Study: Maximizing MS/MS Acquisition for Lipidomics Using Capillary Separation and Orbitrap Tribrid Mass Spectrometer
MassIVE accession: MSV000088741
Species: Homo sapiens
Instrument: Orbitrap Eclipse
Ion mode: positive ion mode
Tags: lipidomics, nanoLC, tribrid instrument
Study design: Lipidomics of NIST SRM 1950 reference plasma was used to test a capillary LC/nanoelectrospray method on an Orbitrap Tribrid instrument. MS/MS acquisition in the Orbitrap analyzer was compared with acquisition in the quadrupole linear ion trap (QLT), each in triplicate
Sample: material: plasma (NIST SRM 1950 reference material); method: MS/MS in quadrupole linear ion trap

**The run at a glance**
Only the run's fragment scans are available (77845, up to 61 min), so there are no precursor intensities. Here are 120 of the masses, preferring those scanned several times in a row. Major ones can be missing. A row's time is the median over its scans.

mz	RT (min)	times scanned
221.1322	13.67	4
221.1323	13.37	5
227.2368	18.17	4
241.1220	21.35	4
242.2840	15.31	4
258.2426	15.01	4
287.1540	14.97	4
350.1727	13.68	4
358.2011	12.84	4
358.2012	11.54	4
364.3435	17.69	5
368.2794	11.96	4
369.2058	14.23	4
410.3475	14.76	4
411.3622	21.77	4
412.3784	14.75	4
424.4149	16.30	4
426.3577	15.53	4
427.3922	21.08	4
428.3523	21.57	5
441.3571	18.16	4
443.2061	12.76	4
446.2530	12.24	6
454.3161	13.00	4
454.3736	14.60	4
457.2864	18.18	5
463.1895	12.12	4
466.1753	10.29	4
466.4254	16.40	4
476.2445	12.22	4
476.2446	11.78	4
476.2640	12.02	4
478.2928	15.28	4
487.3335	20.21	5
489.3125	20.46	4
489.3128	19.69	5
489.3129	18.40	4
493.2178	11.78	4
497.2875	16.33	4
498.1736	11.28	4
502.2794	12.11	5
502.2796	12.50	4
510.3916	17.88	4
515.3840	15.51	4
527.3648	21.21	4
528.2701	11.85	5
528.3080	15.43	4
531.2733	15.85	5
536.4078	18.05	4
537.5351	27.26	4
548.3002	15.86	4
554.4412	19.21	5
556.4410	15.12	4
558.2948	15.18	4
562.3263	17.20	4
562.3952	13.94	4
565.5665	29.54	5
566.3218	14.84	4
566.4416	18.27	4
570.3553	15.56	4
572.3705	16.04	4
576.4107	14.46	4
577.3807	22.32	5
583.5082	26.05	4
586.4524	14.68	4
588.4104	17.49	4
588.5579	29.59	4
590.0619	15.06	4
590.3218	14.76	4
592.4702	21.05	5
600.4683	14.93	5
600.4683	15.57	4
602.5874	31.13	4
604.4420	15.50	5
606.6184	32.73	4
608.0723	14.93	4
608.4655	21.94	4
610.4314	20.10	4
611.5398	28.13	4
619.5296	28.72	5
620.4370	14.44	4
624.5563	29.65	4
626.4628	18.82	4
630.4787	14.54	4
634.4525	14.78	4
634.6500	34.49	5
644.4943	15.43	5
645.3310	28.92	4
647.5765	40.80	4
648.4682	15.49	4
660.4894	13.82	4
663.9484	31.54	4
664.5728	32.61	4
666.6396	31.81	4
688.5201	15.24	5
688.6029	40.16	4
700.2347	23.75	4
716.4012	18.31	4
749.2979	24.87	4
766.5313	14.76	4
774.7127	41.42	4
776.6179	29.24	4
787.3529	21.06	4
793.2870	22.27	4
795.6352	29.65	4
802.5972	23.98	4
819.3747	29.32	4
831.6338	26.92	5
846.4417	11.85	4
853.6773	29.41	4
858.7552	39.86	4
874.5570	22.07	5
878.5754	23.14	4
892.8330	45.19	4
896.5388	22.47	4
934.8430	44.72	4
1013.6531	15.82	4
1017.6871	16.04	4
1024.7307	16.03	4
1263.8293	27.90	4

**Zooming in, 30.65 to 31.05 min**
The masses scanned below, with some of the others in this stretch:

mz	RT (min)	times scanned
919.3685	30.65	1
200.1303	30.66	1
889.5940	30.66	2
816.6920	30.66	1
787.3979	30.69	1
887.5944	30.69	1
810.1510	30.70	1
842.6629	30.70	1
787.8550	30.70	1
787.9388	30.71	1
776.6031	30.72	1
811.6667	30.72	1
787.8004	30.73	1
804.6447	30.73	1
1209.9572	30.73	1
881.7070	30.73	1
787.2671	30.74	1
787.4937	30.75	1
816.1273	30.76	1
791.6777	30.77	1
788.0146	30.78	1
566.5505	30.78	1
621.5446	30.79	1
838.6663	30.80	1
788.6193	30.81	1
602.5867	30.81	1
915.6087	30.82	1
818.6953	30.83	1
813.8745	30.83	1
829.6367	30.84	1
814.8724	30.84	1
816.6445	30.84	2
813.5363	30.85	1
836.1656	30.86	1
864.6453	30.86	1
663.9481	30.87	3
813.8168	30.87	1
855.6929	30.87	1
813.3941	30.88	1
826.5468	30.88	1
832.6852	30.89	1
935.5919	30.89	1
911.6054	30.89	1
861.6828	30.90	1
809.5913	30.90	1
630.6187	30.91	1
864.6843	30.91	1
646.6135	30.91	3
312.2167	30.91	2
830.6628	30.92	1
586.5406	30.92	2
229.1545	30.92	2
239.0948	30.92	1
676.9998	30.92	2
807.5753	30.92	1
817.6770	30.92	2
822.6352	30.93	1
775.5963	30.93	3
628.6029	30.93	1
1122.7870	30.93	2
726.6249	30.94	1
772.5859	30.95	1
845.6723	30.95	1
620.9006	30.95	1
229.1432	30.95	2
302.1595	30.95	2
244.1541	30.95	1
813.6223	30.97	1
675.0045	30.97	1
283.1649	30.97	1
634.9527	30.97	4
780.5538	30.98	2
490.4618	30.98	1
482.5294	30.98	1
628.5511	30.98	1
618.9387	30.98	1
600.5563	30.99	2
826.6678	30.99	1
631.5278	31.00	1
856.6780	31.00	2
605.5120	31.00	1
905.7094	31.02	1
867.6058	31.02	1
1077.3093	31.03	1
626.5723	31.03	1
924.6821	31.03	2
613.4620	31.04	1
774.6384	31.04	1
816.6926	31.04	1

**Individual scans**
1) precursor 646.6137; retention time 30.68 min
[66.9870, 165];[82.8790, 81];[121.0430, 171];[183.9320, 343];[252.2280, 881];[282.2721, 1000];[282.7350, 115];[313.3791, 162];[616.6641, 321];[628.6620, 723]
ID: Tentative composition C42H80NO3+. Much of the strong signal is not assigned to this ion.

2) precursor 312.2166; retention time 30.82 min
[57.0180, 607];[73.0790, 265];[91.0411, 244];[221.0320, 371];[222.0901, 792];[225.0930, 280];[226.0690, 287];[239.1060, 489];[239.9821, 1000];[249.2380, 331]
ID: Tentative composition C17H30NO4+. This scan alone may not settle the call. Much of the strong signal is not assigned to this ion.

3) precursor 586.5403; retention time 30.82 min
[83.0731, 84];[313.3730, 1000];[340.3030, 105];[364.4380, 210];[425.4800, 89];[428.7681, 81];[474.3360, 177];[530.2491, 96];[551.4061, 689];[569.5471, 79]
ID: Tentative composition C35H72NO5+.

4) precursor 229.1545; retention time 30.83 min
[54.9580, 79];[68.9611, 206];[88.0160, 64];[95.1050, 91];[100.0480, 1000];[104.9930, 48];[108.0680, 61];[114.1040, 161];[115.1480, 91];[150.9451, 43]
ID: Tentative composition C11H21N2O3+. This scan alone may not settle the call. Much of the strong signal is not assigned to this ion.

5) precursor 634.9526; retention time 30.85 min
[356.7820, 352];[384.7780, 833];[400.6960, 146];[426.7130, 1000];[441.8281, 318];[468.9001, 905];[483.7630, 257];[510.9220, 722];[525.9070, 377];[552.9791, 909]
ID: Reads as inorganic or metal-containing ion. Confidence 0.65.

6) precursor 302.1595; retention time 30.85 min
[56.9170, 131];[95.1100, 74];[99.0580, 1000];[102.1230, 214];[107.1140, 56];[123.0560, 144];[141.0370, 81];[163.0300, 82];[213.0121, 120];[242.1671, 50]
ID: Ion formula C14H24NO6+; adduct and structure open. This scan alone may not settle the call. Much of the strong signal is not assigned to this ion.

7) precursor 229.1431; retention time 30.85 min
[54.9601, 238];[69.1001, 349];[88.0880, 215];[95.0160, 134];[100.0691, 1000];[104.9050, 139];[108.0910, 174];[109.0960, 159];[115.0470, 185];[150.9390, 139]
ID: Not annotated.

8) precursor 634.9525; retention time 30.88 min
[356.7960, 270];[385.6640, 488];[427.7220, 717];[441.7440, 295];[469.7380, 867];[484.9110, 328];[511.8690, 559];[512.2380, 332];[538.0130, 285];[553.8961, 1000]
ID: Reads as inorganic or metal-containing ion. Confidence 0.65.

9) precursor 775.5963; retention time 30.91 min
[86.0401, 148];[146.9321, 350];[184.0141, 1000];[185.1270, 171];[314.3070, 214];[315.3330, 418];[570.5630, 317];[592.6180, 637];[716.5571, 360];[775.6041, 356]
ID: A weak lead: PC 34:2, C42H80NO8P, [M+NH4]+.

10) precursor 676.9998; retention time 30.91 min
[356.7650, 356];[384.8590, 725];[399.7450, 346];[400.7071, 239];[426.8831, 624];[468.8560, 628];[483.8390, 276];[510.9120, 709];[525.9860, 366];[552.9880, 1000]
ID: Reads as inorganic or metal-containing ion. Confidence 0.65.

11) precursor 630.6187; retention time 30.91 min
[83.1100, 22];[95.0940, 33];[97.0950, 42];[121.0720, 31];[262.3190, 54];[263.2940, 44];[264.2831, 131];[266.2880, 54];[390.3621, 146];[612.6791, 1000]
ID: Tentative composition C42H80NO2+. This scan alone may not settle the call. Much of the strong signal is not assigned to this ion.

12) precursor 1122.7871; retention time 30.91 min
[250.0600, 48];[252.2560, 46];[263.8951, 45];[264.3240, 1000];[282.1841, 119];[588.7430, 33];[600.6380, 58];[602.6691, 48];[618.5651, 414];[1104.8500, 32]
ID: Ion formula C59H112NO18+; adduct and structure open. This scan alone may not settle the call. Much of the strong signal is not assigned to this ion.

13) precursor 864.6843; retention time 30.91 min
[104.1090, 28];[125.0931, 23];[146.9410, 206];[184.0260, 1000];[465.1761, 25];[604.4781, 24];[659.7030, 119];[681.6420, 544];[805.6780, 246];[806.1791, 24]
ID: Tentative composition C51H95NO7P+. This scan alone may not settle the call. Much of the strong signal is not assigned to this ion.

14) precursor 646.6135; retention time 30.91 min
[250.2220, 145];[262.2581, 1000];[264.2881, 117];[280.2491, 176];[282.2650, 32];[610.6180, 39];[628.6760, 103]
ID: Tentative composition C42H80NO3+. Much of the strong signal is not assigned to this ion.

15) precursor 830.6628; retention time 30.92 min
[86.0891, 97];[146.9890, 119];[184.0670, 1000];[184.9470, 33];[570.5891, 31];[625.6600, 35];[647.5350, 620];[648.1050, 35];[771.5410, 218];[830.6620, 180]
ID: Tentative composition C47H93NO8P+. Much of the strong signal is not assigned to this ion.

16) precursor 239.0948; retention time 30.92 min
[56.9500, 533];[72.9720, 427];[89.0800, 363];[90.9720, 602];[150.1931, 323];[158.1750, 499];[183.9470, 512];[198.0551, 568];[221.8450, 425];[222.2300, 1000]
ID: Not annotated.

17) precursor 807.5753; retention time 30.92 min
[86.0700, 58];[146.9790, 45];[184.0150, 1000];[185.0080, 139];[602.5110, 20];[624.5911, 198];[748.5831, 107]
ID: Tentative composition C48H80NaO8+. Confidence 0.59.
Peak assignments: 185.0080 = C7H5O6+

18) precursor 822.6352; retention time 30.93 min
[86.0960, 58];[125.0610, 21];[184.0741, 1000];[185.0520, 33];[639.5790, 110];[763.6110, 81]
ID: [M+H]+ of PC O-40:5, C48H88NO7P (rule-based lipid annotation).
Peak assignments: 86.0960 = C5H12N+

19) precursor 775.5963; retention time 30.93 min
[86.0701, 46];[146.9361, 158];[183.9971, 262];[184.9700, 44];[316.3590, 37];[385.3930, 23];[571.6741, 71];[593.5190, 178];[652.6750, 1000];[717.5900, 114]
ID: Ion formula C42H84N2O8P+; adduct and structure open. Much of the strong signal is not assigned to this ion.

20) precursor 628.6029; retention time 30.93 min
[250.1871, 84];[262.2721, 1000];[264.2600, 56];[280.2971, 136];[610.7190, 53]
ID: Ion formula C42H78NO2+; adduct and structure open. This scan alone may not settle the call. Much of the strong signal is not assigned to this ion.

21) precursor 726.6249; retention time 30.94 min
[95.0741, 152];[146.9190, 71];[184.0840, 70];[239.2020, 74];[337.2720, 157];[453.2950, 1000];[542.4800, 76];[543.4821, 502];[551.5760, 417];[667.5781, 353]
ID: Tentative composition C43H84NO7+. This scan alone may not settle the call.

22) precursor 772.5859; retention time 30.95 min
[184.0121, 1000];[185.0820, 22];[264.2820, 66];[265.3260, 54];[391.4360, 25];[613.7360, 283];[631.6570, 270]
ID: Tentative composition C43H83NO8P+. Confidence 0.74.

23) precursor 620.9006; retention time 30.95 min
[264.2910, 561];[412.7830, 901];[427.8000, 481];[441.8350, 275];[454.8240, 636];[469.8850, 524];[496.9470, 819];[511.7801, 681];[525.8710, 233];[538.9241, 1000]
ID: Reads as inorganic or metal-containing ion. Confidence 0.65.

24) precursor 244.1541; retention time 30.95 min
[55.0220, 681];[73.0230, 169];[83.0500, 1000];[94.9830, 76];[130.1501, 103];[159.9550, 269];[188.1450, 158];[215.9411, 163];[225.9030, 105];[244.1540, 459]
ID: Tentative composition C12H22NO4+. This scan alone may not settle the call. Much of the strong signal is not assigned to this ion.

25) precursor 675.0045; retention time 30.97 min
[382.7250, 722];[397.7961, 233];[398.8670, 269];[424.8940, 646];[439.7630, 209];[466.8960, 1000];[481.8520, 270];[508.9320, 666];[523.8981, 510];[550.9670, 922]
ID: Reads as inorganic or metal-containing ion. Confidence 0.65.

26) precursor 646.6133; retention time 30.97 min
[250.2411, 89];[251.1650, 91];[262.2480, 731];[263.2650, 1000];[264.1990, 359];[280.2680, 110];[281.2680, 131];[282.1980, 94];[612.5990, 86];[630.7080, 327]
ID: Tentative composition C42H80NO3+. Much of the strong signal is not assigned to this ion.

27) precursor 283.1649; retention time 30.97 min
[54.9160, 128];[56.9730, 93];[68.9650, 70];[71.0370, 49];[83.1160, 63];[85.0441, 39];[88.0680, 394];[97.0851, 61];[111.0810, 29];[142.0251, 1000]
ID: Tentative composition C14H23N2O4+. This scan alone may not settle the call. Confidence 0.70.
Peak assignments: 142.0251 = C6H6O4+•
Ranked candidates for C7H11NO2 [2M+H]+: 1-morpholin-4-ylprop-2-en-1-one, C=CC(=O)N1CCOCC1 0.24; other 0.76

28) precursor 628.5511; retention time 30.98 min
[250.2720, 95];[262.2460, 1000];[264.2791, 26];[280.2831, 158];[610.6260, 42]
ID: Tentative composition C37H74NO6+. Much of the strong signal is not assigned to this ion.

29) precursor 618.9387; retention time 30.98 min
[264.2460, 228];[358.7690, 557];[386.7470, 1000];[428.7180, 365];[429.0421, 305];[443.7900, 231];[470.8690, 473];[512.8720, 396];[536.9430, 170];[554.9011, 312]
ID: Reads as inorganic or metal-containing ion. Confidence 0.65.

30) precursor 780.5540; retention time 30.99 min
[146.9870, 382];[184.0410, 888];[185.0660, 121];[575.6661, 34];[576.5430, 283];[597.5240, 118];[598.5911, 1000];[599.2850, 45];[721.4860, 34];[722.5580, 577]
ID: Probably PC 36:5, C44H78NO8P, as [M+H]+. Confidence 0.79.
Peak assignments: 597.5240 = C40H69O3+; 598.5911 = C41H76NO+; 722.5580 = C43H79O6P+•

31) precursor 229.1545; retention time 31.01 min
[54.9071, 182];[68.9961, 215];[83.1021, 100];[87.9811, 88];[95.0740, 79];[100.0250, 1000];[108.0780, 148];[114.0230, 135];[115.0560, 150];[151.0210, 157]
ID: Tentative composition C11H21N2O3+. This scan alone may not settle the call. Much of the strong signal is not assigned to this ion.

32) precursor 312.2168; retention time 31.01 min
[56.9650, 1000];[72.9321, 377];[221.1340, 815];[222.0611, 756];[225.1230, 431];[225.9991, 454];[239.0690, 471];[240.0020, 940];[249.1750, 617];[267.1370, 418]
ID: Tentative composition C17H30NO4+. Much of the strong signal is not assigned to this ion.

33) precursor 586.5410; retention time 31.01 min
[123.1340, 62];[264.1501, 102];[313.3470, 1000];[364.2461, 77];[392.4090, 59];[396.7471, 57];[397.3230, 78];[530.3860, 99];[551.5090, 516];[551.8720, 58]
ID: Tentative composition C35H72NO5+.

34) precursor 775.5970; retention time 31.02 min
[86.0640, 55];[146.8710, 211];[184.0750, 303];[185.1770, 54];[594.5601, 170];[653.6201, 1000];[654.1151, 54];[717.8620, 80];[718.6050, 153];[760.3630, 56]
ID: Probably PC 34:2, C42H80NO8P, as [M+NH4]+. Confidence 0.74.
Peak assignments: 184.0750 = C12H10NO+; 594.5601 = C41H72NO+

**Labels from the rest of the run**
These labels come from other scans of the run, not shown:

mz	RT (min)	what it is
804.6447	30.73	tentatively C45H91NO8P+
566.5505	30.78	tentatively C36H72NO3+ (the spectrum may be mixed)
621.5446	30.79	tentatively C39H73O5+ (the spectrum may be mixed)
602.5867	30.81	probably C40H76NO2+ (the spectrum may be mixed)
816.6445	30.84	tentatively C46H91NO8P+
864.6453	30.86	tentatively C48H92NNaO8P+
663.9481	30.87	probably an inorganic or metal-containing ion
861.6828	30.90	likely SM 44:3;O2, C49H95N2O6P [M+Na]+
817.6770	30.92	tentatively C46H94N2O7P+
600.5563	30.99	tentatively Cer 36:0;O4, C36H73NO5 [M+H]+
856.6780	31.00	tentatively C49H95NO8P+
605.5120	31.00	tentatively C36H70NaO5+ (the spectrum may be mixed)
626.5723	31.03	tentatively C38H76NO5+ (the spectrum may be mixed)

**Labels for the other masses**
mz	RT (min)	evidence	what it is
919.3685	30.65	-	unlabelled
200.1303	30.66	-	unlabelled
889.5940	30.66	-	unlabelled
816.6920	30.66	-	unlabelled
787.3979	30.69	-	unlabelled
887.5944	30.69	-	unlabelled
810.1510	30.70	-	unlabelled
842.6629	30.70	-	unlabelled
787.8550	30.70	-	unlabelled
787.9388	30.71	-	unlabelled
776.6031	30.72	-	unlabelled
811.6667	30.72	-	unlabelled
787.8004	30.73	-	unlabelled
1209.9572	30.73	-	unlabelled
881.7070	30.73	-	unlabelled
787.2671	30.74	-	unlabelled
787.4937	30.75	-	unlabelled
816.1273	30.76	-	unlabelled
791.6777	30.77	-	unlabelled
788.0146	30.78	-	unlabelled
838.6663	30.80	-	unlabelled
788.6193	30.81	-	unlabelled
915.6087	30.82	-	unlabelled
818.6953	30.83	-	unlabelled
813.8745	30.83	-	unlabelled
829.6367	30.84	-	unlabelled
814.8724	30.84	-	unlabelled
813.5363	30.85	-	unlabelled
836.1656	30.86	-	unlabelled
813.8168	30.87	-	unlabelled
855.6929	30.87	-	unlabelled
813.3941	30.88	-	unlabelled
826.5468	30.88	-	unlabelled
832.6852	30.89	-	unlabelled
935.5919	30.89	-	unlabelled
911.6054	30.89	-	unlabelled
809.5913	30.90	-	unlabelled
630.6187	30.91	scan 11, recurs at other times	tentatively C42H80NO2+ (the spectrum may be mixed) (perhaps background, or a peak's tail)
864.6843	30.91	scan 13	tentatively C51H95NO7P+ (the spectrum may be mixed)
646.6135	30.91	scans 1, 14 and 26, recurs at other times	tentatively C42H80NO3+ (the spectrum may be mixed) (perhaps background, or a peak's tail)
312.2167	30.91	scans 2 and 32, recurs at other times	tentatively C17H30NO4+ (the spectrum may be mixed) (perhaps background, or a peak's tail)
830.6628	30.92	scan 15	tentatively C47H93NO8P+ (the spectrum may be mixed)
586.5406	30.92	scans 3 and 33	tentatively C35H72NO5+
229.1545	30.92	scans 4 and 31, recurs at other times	tentatively C11H21N2O3+ (the spectrum may be mixed) (perhaps background, or a peak's tail)
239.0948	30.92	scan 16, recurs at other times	unlabelled (perhaps background, or a peak's tail)
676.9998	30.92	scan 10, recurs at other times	probably an inorganic or metal-containing ion (perhaps background, or a peak's tail)
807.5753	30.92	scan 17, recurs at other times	tentatively C48H80NaO8+ (perhaps background, or a peak's tail)
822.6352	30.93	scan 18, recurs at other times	PC O-40:5, C48H88NO7P [M+H]+ (perhaps background, or a peak's tail)
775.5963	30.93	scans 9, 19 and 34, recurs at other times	likely PC 34:2, C42H80NO8P [M+NH4]+ (perhaps background, or a peak's tail)
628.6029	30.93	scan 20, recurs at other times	probably C42H78NO2+ (the spectrum may be mixed) (perhaps background, or a peak's tail)
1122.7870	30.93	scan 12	probably C59H112NO18+ (the spectrum may be mixed)
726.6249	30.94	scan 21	tentatively C43H84NO7+
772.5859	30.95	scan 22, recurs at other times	tentatively C43H83NO8P+ (perhaps background, or a peak's tail)
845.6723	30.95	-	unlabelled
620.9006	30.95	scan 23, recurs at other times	probably an inorganic or metal-containing ion (perhaps background, or a peak's tail)
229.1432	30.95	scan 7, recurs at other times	unlabelled (perhaps background, or a peak's tail)
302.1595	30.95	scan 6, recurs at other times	probably C14H24NO6+ (the spectrum may be mixed) (perhaps background, or a peak's tail)
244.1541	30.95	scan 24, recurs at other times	tentatively C12H22NO4+ (the spectrum may be mixed) (perhaps background, or a peak's tail)
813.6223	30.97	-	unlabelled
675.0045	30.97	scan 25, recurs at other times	probably an inorganic or metal-containing ion (perhaps background, or a peak's tail)
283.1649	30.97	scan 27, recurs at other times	tentatively C14H23N2O4+ (perhaps background, or a peak's tail)
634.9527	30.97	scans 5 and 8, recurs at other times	probably an inorganic or metal-containing ion (perhaps background, or a peak's tail)
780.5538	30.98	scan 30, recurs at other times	likely PC 36:5, C44H78NO8P [M+H]+ (perhaps background, or a peak's tail)
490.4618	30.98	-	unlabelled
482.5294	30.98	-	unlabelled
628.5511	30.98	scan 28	tentatively C37H74NO6+ (the spectrum may be mixed)
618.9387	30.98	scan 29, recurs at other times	probably an inorganic or metal-containing ion (perhaps background, or a peak's tail)
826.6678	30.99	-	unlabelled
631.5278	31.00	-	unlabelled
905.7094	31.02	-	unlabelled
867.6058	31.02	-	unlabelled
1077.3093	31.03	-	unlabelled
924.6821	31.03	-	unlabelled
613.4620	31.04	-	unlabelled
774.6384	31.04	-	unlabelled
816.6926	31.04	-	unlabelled